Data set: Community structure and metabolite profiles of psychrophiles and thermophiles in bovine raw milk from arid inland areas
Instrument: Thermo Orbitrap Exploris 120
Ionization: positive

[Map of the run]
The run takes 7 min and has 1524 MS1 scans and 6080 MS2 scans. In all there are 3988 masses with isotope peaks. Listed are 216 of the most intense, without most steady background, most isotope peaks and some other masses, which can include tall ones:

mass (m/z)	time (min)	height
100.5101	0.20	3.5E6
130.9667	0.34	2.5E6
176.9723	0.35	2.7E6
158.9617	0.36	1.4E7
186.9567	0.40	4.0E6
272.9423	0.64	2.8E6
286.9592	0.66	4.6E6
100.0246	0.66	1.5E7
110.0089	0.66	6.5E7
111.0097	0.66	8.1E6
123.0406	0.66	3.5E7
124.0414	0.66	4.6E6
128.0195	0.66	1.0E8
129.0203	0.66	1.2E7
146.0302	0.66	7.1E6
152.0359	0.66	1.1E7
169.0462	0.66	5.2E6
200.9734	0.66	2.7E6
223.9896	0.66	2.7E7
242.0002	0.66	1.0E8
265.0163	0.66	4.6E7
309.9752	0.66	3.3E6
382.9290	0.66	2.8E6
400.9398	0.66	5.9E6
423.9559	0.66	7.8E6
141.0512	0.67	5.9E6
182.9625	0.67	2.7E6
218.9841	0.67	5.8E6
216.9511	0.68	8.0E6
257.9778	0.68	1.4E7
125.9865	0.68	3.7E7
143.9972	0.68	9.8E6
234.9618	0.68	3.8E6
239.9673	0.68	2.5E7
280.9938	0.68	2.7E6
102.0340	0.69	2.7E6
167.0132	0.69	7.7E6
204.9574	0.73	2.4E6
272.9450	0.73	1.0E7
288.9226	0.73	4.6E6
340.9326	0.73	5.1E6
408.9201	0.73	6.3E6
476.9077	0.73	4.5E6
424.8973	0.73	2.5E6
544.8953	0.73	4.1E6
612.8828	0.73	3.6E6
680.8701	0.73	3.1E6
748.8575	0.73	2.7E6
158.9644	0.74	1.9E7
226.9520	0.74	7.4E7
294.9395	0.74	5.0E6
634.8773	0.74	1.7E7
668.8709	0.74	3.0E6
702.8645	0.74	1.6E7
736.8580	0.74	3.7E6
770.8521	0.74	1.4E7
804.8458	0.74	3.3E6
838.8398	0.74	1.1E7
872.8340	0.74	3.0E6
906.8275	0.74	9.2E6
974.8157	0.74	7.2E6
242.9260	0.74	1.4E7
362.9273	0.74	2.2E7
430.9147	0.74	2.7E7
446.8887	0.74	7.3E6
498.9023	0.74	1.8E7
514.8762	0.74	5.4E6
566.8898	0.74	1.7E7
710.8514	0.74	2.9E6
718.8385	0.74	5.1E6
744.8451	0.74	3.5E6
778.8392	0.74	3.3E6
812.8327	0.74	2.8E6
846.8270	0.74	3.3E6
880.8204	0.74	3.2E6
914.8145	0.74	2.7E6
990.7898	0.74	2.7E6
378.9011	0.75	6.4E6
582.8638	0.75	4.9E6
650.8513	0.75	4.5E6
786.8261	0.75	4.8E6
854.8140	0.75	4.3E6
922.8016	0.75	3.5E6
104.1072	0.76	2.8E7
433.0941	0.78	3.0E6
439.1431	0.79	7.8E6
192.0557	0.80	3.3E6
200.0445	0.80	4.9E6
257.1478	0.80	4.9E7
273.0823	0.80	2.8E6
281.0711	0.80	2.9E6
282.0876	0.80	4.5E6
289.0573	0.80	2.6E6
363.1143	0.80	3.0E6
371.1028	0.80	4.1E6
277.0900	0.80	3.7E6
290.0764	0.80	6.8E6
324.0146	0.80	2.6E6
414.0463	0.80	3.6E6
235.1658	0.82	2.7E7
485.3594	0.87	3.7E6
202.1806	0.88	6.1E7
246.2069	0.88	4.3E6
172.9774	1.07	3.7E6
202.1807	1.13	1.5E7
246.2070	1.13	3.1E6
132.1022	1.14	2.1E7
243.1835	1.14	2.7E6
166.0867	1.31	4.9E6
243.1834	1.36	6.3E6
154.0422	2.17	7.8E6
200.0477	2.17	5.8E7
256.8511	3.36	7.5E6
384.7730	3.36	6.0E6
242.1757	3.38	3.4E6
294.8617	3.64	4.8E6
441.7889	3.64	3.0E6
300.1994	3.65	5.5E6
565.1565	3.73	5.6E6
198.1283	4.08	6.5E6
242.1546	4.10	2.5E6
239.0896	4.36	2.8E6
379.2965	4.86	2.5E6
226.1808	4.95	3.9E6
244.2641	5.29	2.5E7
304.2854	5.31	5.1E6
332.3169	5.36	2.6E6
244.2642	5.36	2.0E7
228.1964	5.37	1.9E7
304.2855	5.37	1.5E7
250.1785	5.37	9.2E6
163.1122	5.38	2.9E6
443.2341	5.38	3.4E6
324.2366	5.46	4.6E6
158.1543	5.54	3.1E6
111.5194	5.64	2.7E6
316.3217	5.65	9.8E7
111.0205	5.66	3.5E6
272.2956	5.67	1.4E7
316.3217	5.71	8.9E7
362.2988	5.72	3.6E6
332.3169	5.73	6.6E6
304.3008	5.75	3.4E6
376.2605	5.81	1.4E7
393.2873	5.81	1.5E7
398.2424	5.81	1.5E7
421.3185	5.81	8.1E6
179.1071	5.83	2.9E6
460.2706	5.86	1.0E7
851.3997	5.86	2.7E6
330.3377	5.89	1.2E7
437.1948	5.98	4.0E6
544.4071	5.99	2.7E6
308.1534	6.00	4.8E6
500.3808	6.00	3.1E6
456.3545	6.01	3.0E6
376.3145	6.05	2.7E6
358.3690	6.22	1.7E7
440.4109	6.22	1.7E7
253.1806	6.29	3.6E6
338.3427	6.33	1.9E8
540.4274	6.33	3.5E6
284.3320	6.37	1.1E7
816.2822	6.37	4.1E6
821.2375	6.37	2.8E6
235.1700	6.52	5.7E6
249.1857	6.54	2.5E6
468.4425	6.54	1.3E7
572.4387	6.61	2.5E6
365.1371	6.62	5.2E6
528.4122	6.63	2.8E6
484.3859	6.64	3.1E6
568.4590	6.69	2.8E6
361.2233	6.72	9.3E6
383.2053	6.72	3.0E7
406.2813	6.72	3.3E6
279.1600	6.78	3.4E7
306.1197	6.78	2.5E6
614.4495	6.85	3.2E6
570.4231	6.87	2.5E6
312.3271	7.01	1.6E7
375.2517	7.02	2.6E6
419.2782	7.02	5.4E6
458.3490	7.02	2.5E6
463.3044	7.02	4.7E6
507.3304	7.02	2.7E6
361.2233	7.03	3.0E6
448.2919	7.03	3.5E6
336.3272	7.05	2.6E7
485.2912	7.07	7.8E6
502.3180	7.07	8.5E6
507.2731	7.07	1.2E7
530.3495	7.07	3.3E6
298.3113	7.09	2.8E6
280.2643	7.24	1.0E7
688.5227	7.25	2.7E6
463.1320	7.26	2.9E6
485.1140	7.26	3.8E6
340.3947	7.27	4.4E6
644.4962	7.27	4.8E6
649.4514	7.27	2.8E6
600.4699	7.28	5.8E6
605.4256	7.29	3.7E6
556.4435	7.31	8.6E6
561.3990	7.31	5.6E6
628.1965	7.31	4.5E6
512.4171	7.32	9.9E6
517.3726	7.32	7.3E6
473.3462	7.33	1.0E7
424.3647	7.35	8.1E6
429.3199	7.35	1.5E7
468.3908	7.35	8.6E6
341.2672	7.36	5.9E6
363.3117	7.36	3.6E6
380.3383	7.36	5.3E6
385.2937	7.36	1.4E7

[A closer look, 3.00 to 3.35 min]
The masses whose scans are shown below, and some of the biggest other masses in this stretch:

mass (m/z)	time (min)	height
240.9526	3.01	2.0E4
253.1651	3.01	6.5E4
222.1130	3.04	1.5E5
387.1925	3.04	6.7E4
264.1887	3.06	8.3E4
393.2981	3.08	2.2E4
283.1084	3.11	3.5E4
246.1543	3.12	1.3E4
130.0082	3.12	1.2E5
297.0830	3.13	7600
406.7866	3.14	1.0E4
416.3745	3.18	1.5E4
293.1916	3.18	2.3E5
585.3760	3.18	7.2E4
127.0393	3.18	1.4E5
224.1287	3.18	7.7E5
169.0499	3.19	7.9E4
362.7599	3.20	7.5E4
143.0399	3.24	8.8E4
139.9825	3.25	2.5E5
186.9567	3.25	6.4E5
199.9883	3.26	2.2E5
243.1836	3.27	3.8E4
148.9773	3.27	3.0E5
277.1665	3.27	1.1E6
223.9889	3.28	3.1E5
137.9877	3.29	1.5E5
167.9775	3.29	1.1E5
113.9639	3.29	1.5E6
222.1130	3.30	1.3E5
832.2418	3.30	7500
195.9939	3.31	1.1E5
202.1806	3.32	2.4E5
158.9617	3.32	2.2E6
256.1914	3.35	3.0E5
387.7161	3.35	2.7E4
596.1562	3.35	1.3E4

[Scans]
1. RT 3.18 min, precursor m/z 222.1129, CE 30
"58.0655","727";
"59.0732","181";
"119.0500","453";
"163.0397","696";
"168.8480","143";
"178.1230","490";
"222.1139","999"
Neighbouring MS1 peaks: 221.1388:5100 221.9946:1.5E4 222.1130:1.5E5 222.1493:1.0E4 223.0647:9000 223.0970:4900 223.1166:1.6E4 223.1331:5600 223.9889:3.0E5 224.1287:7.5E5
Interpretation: The ion is C12H16NO3+. Confidence 1.00.
Candidates for C12H16NO3 [M]+, with the chance of each: C[N+](C)(C)CC(=O)c1ccc(C(=O)O)cc1 (in silico): 9% | C[N+](C)(C)C(C(=O)O)C(=O)c1ccccc1 (in silico): 7% | none of these: 84%
Fragment ions: 222.1139 = C12H16NO3+ precursor | 178.1230 = C11H16NO+ (loss of CO2) | 163.0397 = C9H7O3+ (loss of C3H9N) | 119.0500 = C8H7O+ (loss of C4H9NO2) | 58.0655 = C3H8N+ (loss of C9H8O3)

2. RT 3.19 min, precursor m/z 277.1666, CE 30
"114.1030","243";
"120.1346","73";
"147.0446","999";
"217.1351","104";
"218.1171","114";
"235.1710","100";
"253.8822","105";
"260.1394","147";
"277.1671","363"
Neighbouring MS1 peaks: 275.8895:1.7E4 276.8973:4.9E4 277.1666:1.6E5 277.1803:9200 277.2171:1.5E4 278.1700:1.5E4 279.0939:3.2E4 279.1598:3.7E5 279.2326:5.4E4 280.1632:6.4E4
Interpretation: Coumaroyl agmatine, NC(N)=NCCCCNC(=O)C=Cc1ccc(O)cc1 or a close isomer (C14H20N4O2, [M+H]+). Confidence 0.92. Likely class: Cinnamic acids and derivatives.
Candidates for C14H20N4O2 [M+H]+, with the chance of each: Coumaroyl agmatine, NC(N)=NCCCCNC(=O)C=Cc1ccc(O)cc1: 45% | none of these: 55%
Fragment ions: 277.1671 = C14H21N4O2+ precursor | 260.1394 = C14H18N3O2+ (loss of NH3) | 218.1171 = C11H14N4O+• | 147.0446 = C9H7O2+ (loss of C5H14N4) | 114.1030 = C5H12N3+ (loss of C9H9NO2)

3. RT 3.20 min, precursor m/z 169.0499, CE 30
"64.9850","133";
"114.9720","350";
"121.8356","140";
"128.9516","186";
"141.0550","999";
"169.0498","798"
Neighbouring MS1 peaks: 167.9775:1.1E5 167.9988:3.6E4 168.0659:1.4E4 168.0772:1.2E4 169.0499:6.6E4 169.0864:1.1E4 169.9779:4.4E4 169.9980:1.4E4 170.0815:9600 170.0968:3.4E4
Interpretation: Best ion formula, uncertain: C8H9O4+. Confidence 0.86.
Candidates for C8H8O4 [M+H]+, with the chance of each: 3-methoxy-6-methylcyclohex-5-ene-1,2,4-trione, COC1C(=O)C=C(C)C(=O)C1=O: 7% | Citreopyrone C, COc1cc(=O)oc(C=O)c1C: 4% | none of these: 89%
Fragment ions: 169.0498 = C8H9O4+ precursor | 141.0550 = C7H9O3+ (loss of CO)

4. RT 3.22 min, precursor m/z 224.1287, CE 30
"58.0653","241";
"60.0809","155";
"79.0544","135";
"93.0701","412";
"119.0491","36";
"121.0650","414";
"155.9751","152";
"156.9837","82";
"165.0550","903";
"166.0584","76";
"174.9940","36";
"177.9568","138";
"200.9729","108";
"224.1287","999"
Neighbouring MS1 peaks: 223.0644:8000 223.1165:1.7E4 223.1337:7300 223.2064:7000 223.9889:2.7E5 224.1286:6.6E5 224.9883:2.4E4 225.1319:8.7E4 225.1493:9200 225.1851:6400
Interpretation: The ion is C12H18NO3+. Confidence 1.00.
Fragment ions: 224.1287 = C12H18NO3+ precursor | 165.0550 = C9H9O3+ (loss of C3H9N) | 121.0650 = C8H9O+ (loss of C4H9NO2) | 119.0491 = C8H7O+ (loss of C4H11NO2) | 93.0701 = C7H9+ (loss of C5H9NO3) | 79.0544 = C6H7+ (loss of C6H11NO3) | 60.0809 = C3H10N+ (loss of C9H8O3) | 58.0653 = C3H8N+ (loss of C9H10O3)

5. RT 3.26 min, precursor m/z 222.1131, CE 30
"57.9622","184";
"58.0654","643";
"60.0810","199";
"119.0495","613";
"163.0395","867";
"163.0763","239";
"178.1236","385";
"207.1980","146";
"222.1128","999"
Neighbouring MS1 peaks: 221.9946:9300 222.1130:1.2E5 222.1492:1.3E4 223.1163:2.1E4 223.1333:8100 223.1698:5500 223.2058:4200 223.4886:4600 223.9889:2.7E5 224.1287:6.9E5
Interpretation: The ion is C12H16NO3+. Confidence 1.00.
Fragment ions: 222.1128 = C12H16NO3+ precursor | 178.1236 = C11H16NO+ (loss of CO2) | 163.0763 = C10H11O2+ (loss of C2H5NO) | 163.0395 = C9H7O3+ (loss of C3H9N) | 119.0495 = C8H7O+ (loss of C4H9NO2) | 60.0810 = C3H10N+ (loss of C9H6O3) | 58.0654 = C3H8N+ (loss of C9H8O3)

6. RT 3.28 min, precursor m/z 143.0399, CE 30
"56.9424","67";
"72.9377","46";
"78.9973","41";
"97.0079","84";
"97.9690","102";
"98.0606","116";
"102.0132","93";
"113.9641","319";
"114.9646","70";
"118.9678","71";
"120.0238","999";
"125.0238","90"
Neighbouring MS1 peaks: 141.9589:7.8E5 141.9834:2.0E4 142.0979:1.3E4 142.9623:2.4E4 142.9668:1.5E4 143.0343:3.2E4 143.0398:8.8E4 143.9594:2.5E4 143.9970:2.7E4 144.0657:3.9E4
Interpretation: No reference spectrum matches. No confident formula. Fragments with one fitting formula: 98.0606 C5H8NO+. The spectrum may be mixed.

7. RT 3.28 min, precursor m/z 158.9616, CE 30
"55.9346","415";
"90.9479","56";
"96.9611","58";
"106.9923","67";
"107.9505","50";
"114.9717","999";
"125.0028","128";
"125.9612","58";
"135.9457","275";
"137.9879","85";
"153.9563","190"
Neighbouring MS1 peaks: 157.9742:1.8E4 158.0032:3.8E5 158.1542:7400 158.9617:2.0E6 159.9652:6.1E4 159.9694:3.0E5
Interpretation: Reads as salt cluster ion. Confidence 0.80.

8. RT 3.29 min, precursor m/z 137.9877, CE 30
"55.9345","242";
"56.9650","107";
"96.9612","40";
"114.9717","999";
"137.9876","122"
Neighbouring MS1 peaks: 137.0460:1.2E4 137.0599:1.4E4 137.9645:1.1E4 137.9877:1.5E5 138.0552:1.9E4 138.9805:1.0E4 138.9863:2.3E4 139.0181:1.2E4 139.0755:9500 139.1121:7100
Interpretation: Reads as inorganic or metal-containing ion. Confidence 0.80.

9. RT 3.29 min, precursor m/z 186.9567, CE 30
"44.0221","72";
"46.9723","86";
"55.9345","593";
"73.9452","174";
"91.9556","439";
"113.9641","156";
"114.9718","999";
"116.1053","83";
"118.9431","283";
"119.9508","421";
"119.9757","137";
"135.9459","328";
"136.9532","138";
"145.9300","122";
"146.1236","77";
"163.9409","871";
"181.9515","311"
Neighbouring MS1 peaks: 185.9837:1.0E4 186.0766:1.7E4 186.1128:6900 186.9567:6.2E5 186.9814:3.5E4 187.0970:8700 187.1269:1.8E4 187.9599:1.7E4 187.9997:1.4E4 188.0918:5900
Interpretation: Reads as inorganic or metal-containing ion. Confidence 0.80.

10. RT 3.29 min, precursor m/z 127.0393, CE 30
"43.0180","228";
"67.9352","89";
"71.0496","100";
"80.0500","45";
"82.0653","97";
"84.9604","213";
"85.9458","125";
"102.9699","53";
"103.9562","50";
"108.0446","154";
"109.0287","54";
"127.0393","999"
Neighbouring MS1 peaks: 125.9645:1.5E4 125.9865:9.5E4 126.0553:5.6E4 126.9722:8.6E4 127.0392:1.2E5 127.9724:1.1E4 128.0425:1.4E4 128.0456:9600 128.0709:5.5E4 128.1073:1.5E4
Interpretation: The ion is C6H7O3+.

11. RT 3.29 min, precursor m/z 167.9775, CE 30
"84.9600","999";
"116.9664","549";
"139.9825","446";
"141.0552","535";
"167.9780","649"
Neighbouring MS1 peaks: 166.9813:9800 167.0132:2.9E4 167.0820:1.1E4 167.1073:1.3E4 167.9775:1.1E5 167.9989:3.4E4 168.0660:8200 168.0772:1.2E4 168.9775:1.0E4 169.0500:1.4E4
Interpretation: Reads as inorganic or metal-containing ion. Confidence 0.80.

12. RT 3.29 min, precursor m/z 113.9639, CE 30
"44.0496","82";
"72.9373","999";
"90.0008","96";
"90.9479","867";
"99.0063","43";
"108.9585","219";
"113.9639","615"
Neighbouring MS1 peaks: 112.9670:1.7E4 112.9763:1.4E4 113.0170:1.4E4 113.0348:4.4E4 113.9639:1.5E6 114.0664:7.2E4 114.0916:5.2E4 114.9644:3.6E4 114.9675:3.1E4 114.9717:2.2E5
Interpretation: Likely iron adduct ion: FeC2H4NO+. Confidence 0.97.

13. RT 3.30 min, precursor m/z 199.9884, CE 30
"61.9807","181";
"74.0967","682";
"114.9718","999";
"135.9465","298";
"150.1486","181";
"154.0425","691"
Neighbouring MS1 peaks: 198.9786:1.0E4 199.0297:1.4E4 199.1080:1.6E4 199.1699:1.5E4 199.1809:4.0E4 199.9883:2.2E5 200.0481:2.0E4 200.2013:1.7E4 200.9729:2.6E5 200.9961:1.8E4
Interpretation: Likely iron adduct ion: FeC5H8N2O3+. Confidence 0.56.

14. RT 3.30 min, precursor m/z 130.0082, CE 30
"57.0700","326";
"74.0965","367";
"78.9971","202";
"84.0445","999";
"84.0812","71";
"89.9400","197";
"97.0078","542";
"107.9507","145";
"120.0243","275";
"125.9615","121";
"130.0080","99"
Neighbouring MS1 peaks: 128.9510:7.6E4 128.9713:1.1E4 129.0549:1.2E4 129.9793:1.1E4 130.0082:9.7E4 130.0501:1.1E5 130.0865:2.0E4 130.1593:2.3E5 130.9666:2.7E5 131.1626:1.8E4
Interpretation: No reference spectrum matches. No confident formula. The spectrum may be mixed.

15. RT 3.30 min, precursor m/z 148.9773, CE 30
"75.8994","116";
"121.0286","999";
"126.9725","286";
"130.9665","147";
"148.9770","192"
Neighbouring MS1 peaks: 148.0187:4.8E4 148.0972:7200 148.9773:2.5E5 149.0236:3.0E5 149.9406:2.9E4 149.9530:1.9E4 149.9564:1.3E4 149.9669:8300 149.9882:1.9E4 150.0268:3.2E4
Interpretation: Likely iron adduct ion: FeC3H6N2Na+. This scan alone may not settle the call. Confidence 0.94. The spectrum may be mixed.

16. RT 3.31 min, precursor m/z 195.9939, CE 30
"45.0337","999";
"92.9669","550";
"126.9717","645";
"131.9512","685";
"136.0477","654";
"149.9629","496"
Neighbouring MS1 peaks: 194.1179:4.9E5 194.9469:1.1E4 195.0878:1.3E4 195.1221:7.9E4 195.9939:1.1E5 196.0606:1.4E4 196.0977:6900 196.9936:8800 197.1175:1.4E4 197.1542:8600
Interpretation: Reads as inorganic or metal-containing ion. This scan alone may not settle the call. Confidence 0.78.

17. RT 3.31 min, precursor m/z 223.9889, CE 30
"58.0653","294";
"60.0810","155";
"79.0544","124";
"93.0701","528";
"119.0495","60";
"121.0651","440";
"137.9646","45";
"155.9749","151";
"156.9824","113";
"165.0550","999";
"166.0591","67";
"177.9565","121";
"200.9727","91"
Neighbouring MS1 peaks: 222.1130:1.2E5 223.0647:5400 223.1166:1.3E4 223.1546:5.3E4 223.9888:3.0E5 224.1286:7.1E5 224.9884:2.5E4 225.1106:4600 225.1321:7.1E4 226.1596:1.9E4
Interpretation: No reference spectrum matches. No confident formula. The spectrum may be mixed.

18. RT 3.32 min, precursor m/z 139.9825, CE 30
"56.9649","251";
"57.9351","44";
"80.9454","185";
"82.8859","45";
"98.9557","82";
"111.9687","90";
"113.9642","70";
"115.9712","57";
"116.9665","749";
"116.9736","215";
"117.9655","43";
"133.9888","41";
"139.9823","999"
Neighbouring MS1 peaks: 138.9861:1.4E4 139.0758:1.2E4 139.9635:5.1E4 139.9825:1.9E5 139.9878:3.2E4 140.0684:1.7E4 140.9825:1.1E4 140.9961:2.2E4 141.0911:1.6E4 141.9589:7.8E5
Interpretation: Reads as inorganic or metal-containing ion. Confidence 0.80.

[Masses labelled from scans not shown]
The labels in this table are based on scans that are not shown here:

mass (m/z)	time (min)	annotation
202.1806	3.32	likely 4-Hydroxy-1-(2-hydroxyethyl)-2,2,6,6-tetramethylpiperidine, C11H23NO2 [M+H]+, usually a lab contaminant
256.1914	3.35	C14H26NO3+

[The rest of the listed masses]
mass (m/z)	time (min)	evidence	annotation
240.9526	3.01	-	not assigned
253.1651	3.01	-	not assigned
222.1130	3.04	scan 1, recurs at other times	C12H16NO3+ (perhaps background, or a peak's tail)
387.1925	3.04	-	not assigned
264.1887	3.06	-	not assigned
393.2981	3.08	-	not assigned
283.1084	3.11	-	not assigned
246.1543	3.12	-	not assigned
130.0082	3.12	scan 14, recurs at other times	not assigned (perhaps background, or a peak's tail)
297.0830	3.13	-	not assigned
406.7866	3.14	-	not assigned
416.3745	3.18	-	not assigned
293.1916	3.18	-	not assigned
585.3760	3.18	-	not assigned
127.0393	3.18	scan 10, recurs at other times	probably C6H7O3+ (perhaps background, or a peak's tail)
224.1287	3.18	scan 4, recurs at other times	C12H18NO3+ (perhaps background, or a peak's tail)
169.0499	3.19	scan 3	tentatively C8H9O4+
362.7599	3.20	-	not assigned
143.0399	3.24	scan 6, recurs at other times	not assigned (perhaps background, or a peak's tail)
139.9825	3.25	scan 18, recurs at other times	probably an inorganic or metal-containing ion (perhaps background, or a peak's tail)
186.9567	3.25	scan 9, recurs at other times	probably an inorganic or metal-containing ion (perhaps background, or a peak's tail)
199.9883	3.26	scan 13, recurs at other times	probably an iron adduct ion (perhaps background, or a peak's tail)
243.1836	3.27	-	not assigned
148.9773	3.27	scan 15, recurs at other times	probably an iron adduct ion (perhaps background, or a peak's tail)
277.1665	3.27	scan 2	Coumaroyl agmatine or an isomer, C14H20N4O2 [M+H]+
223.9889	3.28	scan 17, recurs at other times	not assigned (perhaps background, or a peak's tail)
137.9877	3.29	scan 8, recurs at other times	probably an inorganic or metal-containing ion (perhaps background, or a peak's tail)
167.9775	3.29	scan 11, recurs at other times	probably an inorganic or metal-containing ion (perhaps background, or a peak's tail)
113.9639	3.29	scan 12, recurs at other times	probably an iron adduct ion (perhaps background, or a peak's tail)
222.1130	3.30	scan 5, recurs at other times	C12H16NO3+ (perhaps background, or a peak's tail)
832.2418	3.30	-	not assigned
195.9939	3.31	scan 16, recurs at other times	probably an inorganic or metal-containing ion (perhaps background, or a peak's tail)
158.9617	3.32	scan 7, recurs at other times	probably a salt cluster ion (perhaps background, or a peak's tail)
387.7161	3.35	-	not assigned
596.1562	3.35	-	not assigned